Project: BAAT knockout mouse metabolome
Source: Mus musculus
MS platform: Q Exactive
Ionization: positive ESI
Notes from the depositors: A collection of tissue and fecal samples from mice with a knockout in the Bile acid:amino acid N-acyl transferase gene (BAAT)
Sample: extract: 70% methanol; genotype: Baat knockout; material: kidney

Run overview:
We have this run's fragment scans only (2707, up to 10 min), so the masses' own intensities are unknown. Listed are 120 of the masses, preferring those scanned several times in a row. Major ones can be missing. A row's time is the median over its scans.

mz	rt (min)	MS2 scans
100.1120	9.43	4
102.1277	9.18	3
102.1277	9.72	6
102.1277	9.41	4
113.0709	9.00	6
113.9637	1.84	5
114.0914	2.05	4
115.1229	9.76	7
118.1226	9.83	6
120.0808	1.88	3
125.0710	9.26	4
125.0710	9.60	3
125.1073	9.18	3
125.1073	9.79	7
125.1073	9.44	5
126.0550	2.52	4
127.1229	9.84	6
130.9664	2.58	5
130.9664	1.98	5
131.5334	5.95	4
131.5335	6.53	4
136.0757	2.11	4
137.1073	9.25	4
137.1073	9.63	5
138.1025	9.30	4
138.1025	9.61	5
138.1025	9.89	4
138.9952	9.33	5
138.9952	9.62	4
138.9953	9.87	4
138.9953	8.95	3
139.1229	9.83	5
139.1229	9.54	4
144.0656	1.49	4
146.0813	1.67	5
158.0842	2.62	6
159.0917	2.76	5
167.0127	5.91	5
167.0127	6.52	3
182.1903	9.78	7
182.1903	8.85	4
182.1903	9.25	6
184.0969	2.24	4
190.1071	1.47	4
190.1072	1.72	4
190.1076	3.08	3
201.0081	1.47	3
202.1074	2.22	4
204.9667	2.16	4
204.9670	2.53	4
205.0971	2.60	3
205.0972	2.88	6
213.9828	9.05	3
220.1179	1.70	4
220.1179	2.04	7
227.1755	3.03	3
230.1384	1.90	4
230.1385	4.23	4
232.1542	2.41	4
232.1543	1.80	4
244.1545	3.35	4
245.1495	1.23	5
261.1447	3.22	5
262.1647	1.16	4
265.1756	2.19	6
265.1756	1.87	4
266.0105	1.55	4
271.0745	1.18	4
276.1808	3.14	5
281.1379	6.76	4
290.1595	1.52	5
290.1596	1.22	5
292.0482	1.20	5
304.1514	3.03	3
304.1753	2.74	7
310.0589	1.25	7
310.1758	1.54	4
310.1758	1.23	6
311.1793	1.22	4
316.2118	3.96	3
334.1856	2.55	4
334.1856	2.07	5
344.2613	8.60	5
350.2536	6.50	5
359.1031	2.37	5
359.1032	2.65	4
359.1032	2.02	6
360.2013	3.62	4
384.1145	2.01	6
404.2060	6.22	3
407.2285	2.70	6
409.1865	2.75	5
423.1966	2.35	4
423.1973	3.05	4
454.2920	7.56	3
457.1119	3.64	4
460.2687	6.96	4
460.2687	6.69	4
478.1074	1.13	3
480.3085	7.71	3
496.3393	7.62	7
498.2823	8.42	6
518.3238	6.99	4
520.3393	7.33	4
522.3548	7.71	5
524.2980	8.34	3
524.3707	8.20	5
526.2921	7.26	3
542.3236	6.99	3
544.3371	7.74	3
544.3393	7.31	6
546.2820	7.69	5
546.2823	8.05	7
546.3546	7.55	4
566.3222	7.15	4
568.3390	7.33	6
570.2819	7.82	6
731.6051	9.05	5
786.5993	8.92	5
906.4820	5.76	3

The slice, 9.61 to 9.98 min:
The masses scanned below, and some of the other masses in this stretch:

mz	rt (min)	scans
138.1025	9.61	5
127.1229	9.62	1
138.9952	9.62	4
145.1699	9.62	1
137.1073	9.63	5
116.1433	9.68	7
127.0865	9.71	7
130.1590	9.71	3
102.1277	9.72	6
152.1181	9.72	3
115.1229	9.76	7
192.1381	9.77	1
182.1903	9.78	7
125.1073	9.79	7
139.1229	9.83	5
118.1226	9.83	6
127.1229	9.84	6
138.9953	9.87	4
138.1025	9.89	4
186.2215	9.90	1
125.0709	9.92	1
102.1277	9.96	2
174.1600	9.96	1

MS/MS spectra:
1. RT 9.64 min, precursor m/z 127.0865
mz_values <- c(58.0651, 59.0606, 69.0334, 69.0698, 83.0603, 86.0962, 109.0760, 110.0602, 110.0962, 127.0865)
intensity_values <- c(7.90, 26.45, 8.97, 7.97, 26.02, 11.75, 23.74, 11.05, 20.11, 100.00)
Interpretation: The ion is C6H11N2O+. Estimated probability 0.99.
Peak formulas, by exact mass:
- 58.0651 C3H8N+ (loss of C3H3NO)
- 59.0606 C2H7N2+ (loss of C4H4O)
- 69.0334 C4H5O+ (loss of C2H6N2)
- 69.0698 C5H9+ (loss of CH2N2O)
- 83.0603 C4H7N2+ (loss of C2H4O)
- 109.0760 C6H9N2+ (loss of H2O)
- 110.0602 C6H8NO+ (loss of NH3)
- 127.0865 C6H11N2O+ precursor

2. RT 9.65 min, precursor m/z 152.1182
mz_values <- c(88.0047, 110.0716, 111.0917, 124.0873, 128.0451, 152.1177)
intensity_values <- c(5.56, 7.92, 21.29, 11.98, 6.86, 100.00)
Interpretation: The ion is C8H14N3+. Estimated probability 0.98.
Peak formulas, by exact mass:
- 110.0716 C5H8N3+ (loss of C3H6)
- 111.0917 C6H11N2+ (loss of C2H3N)
- 124.0873 C6H10N3+ (loss of C2H4)
- 152.1177 C8H14N3+ precursor

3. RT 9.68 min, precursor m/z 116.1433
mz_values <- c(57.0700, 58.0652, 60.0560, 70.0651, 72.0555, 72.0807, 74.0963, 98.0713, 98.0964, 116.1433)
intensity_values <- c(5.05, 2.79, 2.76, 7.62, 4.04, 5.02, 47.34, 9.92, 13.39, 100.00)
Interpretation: Ion C7H18N+, likely [M+H]+ of C7H17N; structure open. Estimated probability 0.95.
Peak formulas, by exact mass:
- 57.0700 C4H9+ (loss of C3H9N)
- 58.0652 C3H8N+ (loss of C4H10)
- 72.0807 C4H10N+ (loss of C3H8)
- 74.0963 C4H12N+ (loss of C3H6)
- 116.1433 C7H18N+ precursor
Ranked candidates for C7H17N [M+H]+:
- N,N-diethylpropan-2-amine, CCN(CC)C(C)C (0.10)
- CCCN(CC)CC (0.06)
- other (0.84)

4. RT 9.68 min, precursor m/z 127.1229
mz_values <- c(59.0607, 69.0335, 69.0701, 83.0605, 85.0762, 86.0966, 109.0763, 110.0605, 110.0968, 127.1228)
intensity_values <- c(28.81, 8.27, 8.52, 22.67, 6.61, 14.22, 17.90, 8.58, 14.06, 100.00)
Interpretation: The ion is C7H15N2+. Estimated probability 1.00.
Peak formulas, by exact mass:
- 59.0607 C2H7N2+ (loss of C5H8)
- 69.0701 C5H9+ (loss of C2H6N2)
- 83.0605 C4H7N2+ (loss of C3H8)
- 85.0762 C4H9N2+ (loss of C3H6)
- 86.0966 C5H12N+ (loss of C2H3N)
- 110.0968 C7H12N+ (loss of NH3)
- 127.1228 C7H15N2+ precursor

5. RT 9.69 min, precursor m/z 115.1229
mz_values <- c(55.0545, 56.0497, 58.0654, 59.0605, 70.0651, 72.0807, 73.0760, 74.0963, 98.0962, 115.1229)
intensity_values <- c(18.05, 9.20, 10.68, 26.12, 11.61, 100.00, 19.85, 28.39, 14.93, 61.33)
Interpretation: The ion is C6H15N2+. Estimated probability 1.00.
Peak formulas, by exact mass:
- 55.0545 C4H7+ (loss of C2H8N2)
- 56.0497 C3H6N+ (loss of C3H9N)
- 58.0654 C3H8N+ (loss of C3H7N)
- 59.0605 C2H7N2+ (loss of C4H8)
- 70.0651 C4H8N+ (loss of C2H7N)
- 72.0807 C4H10N+ (loss of C2H5N)
- 73.0760 C3H9N2+ (loss of C3H6)
- 74.0963 C4H12N+ (loss of C2H3N)
- 98.0962 C6H12N+ (loss of NH3)
- 115.1229 C6H15N2+ precursor

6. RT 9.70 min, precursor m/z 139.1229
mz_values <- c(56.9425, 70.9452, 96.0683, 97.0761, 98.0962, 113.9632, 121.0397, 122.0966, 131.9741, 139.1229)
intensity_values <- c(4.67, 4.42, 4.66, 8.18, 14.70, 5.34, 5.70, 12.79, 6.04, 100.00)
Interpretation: The ion is C8H15N2+. Estimated probability 1.00.
Peak formulas, by exact mass:
- 97.0761 C5H9N2+ (loss of C3H6)
- 98.0962 C6H12N+ (loss of C2H3N)
- 122.0966 C8H12N+ (loss of NH3)
- 139.1229 C8H15N2+ precursor

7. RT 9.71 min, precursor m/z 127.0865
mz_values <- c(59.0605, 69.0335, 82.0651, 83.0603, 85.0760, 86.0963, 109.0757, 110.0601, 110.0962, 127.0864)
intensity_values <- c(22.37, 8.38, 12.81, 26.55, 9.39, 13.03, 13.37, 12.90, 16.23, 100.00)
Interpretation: The ion is C6H11N2O+. Estimated probability 0.99.
Peak formulas, by exact mass:
- 59.0605 C2H7N2+ (loss of C4H4O)
- 69.0335 C4H5O+ (loss of C2H6N2)
- 82.0651 C5H8N+ (loss of CH3NO)
- 83.0603 C4H7N2+ (loss of C2H4O)
- 85.0760 C4H9N2+ (loss of C2H2O)
- 109.0757 C6H9N2+ (loss of H2O)
- 110.0601 C6H8NO+ (loss of NH3)
- 127.0864 C6H11N2O+ precursor

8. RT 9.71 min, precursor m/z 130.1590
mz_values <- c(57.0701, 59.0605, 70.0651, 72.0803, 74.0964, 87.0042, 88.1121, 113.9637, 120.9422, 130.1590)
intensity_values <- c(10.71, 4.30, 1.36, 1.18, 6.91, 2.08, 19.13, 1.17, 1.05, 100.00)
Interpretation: The ion is C8H20N+. Estimated probability 1.00. Likely class: Organonitrogen compounds.
Peak formulas, by exact mass:
- 57.0701 C4H9+ (loss of C4H11N)
- 72.0803 C4H10N+ (loss of C4H10)
- 74.0964 C4H12N+ (loss of C4H8)
- 88.1121 C5H14N+ (loss of C3H6)
- 130.1590 C8H20N+ precursor

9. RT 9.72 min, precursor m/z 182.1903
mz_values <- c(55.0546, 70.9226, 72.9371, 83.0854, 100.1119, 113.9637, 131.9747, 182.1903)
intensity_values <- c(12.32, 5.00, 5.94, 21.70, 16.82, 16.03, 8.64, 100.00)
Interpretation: The ion is C12H24N+. Estimated probability 0.99. Likely class: Organonitrogen compounds.
Peak formulas, by exact mass:
- 55.0546 C4H7+
- 83.0854 C6H11+ (loss of C6H13N)
- 100.1119 C6H14N+ (loss of C6H10)
- 182.1903 C12H24N+ precursor

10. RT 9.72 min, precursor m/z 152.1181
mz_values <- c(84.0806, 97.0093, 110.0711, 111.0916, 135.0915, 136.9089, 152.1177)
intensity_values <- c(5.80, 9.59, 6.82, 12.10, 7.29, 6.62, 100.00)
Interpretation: The ion is C8H14N3+. Estimated probability 0.96.
Peak formulas, by exact mass:
- 84.0806 C5H10N+ (loss of C3H4N2)
- 110.0711 C5H8N3+ (loss of C3H6)
- 111.0916 C6H11N2+ (loss of C2H3N)
- 135.0915 C8H11N2+ (loss of NH3)
- 152.1177 C8H14N3+ precursor

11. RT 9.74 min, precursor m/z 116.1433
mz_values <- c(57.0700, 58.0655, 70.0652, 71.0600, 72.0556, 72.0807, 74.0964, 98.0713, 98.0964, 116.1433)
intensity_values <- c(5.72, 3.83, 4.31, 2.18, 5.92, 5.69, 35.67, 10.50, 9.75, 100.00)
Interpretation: Ion C7H18N+, likely [M+H]+ of C7H17N; structure open. Estimated probability 0.95. Likely class: Organonitrogen compounds.
Peak formulas, by exact mass:
- 57.0700 C4H9+ (loss of C3H9N)
- 58.0655 C3H8N+ (loss of C4H10)
- 72.0807 C4H10N+ (loss of C3H8)
- 74.0964 C4H12N+ (loss of C3H6)
- 116.1433 C7H18N+ precursor
Ranked candidates for C7H17N [M+H]+:
- N,N-diethylpropan-2-amine, CCN(CC)C(C)C (0.10)
- CCCN(CC)CC (0.06)
- other (0.84)

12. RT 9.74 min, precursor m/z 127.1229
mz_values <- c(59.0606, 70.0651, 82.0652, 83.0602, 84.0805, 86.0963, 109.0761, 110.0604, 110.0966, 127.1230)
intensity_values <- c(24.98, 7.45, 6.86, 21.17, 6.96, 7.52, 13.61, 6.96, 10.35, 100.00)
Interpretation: The ion is C7H15N2+. Estimated probability 1.00.
Peak formulas, by exact mass:
- 59.0606 C2H7N2+ (loss of C5H8)
- 70.0651 C4H8N+ (loss of C3H7N)
- 82.0652 C5H8N+ (loss of C2H7N)
- 83.0602 C4H7N2+ (loss of C3H8)
- 84.0805 C5H10N+ (loss of C2H5N)
- 86.0963 C5H12N+ (loss of C2H3N)
- 110.0966 C7H12N+ (loss of NH3)
- 127.1230 C7H15N2+ precursor

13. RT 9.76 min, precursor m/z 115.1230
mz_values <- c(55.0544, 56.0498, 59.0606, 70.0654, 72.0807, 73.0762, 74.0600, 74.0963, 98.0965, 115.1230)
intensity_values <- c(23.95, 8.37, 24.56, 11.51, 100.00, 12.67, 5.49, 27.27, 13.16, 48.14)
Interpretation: Ion C6H15N2+, likely [M+H]+ of C6H14N2; structure open. Estimated probability 0.94.
Peak formulas, by exact mass:
- 55.0544 C4H7+ (loss of C2H8N2)
- 56.0498 C3H6N+ (loss of C3H9N)
- 59.0606 C2H7N2+ (loss of C4H8)
- 70.0654 C4H8N+ (loss of C2H7N)
- 72.0807 C4H10N+ (loss of C2H5N)
- 73.0762 C3H9N2+ (loss of C3H6)
- 74.0963 C4H12N+ (loss of C2H3N)
- 98.0965 C6H12N+ (loss of NH3)
- 115.1230 C6H15N2+ precursor

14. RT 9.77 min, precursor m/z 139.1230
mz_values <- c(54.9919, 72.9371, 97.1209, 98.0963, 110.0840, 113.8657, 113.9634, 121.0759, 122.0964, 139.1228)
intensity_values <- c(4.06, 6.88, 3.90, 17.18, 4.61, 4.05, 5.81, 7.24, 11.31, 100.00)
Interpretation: The ion is C8H15N2+. Estimated probability 0.90.
Peak formulas, by exact mass:
- 98.0963 C6H12N+ (loss of C2H3N)
- 122.0964 C8H12N+ (loss of NH3)
- 139.1228 C8H15N2+ precursor

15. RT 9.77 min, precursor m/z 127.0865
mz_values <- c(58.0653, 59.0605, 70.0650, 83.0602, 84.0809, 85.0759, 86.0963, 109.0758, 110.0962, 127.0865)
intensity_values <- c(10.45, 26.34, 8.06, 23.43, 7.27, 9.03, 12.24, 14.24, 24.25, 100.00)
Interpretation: The ion is C6H11N2O+. Estimated probability 0.99.
Peak formulas, by exact mass:
- 58.0653 C3H8N+ (loss of C3H3NO)
- 59.0605 C2H7N2+ (loss of C4H4O)
- 70.0650 C4H8N+ (loss of C2H3NO)
- 83.0602 C4H7N2+ (loss of C2H4O)
- 84.0809 C5H10N+ (loss of HNCO)
- 85.0759 C4H9N2+ (loss of C2H2O)
- 109.0758 C6H9N2+ (loss of H2O)
- 127.0865 C6H11N2O+ precursor

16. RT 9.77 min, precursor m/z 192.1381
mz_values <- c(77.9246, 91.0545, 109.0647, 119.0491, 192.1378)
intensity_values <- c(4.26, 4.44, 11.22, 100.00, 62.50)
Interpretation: The ion is C12H18NO+. Estimated probability 1.00. Likely class: Benzene and substituted derivatives.
Peak formulas, by exact mass:
- 91.0545 C7H7+
- 109.0647 C7H9O+ (loss of C5H9N)
- 119.0491 C8H7O+ (loss of C4H11N)
- 192.1378 C12H18NO+ precursor

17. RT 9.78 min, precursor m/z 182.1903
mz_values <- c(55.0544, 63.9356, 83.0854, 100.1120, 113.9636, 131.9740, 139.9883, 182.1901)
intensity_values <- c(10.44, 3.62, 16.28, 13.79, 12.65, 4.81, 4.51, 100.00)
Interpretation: The ion is C12H24N+. Estimated probability 0.99. Likely class: Organonitrogen compounds.
Peak formulas, by exact mass:
- 55.0544 C4H7+
- 83.0854 C6H11+ (loss of C6H13N)
- 100.1120 C6H14N+ (loss of C6H10)
- 182.1901 C12H24N+ precursor

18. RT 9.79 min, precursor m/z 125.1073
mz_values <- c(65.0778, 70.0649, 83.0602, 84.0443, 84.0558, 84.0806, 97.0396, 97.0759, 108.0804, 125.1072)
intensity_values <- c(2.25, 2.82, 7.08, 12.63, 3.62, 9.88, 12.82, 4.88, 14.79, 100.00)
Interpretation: The ion is C7H13N2+. Estimated probability 0.97.
Peak formulas, by exact mass:
- 70.0649 C4H8N+ (loss of C3H5N)
- 83.0602 C4H7N2+ (loss of C3H6)
- 84.0806 C5H10N+ (loss of C2H3N)
- 97.0759 C5H9N2+ (loss of C2H4)
- 108.0804 C7H10N+ (loss of NH3)
- 125.1072 C7H13N2+ precursor

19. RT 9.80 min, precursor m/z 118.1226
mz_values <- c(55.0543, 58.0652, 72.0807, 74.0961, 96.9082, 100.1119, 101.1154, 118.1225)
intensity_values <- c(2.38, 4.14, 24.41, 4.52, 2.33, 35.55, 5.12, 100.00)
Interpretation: Ion C6H16NO+, likely [M+H]+ of C6H15NO; structure open. Estimated probability 0.98.
Peak formulas, by exact mass:
- 55.0543 C4H7+
- 58.0652 C3H8N+ (loss of C3H8O)
- 72.0807 C4H10N+ (loss of C2H6O)
- 74.0961 C4H12N+ (loss of C2H4O)
- 100.1119 C6H14N+ (loss of H2O)
- 118.1225 C6H16NO+ precursor
Ranked candidates for C6H15NO [M+H]+:
- N,N-Diethylethanolamine, CCN(CC)CCO (0.38)
- 3-(ethylamino)butan-2-ol, CCNC(C)C(C)O (0.07)
- other (0.55)

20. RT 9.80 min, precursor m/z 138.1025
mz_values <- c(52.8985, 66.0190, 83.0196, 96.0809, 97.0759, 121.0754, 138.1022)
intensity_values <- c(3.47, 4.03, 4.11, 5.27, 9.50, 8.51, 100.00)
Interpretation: The ion is C7H12N3+. Estimated probability 1.00.
Peak formulas, by exact mass:
- 96.0809 C6H10N+ (loss of CH2N2)
- 97.0759 C5H9N2+ (loss of C2H3N)
- 121.0754 C7H9N2+ (loss of NH3)
- 138.1022 C7H12N3+ precursor

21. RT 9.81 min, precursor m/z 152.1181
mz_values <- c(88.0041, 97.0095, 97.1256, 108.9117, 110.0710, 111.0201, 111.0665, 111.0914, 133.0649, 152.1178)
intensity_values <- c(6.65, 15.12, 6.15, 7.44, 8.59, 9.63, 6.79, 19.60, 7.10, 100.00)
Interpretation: The ion is C8H14N3+. A better scan would help confirm this.

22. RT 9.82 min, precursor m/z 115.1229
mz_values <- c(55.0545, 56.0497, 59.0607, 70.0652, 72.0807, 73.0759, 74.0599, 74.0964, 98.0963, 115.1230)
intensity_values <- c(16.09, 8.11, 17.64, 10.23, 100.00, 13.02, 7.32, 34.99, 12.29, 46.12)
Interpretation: The ion is C6H15N2+. Estimated probability 1.00.
Peak formulas, by exact mass:
- 55.0545 C4H7+ (loss of C2H8N2)
- 56.0497 C3H6N+ (loss of C3H9N)
- 59.0607 C2H7N2+ (loss of C4H8)
- 70.0652 C4H8N+ (loss of C2H7N)
- 72.0807 C4H10N+ (loss of C2H5N)
- 73.0759 C3H9N2+ (loss of C3H6)
- 74.0964 C4H12N+ (loss of C2H3N)
- 98.0963 C6H12N+ (loss of NH3)
- 115.1230 C6H15N2+ precursor

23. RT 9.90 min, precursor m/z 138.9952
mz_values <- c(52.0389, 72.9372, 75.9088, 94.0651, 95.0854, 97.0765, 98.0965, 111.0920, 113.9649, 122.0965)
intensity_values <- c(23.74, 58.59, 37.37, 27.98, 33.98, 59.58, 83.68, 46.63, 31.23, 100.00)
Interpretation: Likely iron adduct ion: FeC4H7N2+. A better scan would help confirm this. Estimated probability 0.87.

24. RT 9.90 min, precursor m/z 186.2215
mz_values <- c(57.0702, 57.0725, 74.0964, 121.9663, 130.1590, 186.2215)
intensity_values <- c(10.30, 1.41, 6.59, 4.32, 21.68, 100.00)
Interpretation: The ion is C12H28N+. Estimated probability 1.00. Likely class: Organonitrogen compounds.
Peak formulas, by exact mass:
- 57.0702 C4H9+
- 74.0964 C4H12N+
- 130.1590 C8H20N+ (loss of C4H8)
- 186.2215 C12H28N+ precursor

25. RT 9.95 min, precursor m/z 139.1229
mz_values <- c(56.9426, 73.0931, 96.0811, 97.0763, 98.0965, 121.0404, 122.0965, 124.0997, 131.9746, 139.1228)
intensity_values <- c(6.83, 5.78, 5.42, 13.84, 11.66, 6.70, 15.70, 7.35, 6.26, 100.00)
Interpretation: The ion is C8H15N2+. Estimated probability 0.97.
Peak formulas, by exact mass:
- 96.0811 C6H10N+ (loss of C2H5N)
- 97.0763 C5H9N2+ (loss of C3H6)
- 98.0965 C6H12N+ (loss of C2H3N)
- 122.0965 C8H12N+ (loss of NH3)
- 139.1228 C8H15N2+ precursor

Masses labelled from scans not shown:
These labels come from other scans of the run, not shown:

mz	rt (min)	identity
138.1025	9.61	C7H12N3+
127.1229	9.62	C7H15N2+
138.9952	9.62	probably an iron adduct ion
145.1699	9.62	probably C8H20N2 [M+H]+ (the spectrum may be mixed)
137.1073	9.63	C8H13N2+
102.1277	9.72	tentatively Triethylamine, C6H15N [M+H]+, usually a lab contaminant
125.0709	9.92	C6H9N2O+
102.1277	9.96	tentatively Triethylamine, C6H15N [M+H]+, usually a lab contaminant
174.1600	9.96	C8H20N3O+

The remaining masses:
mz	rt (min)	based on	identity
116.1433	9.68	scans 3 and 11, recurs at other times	probably C7H17N [M+H]+ (perhaps background, or a peak's tail)
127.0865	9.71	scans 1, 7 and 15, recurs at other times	C6H11N2O+ (perhaps background, or a peak's tail)
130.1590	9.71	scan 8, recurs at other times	C8H20N+ (perhaps background, or a peak's tail)
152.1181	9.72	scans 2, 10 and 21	C8H14N3+
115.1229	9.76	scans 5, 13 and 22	probably C6H14N2 [M+H]+
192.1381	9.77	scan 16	C12H18NO+
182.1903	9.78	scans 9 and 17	C12H24N+
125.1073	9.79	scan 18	C7H13N2+
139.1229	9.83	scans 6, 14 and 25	C8H15N2+
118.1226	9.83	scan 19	probably C6H15NO [M+H]+
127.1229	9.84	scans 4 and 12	C7H15N2+
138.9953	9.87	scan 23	probably an iron adduct ion
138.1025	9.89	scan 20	C7H12N3+
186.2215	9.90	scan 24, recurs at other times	C12H28N+ (perhaps background, or a peak's tail)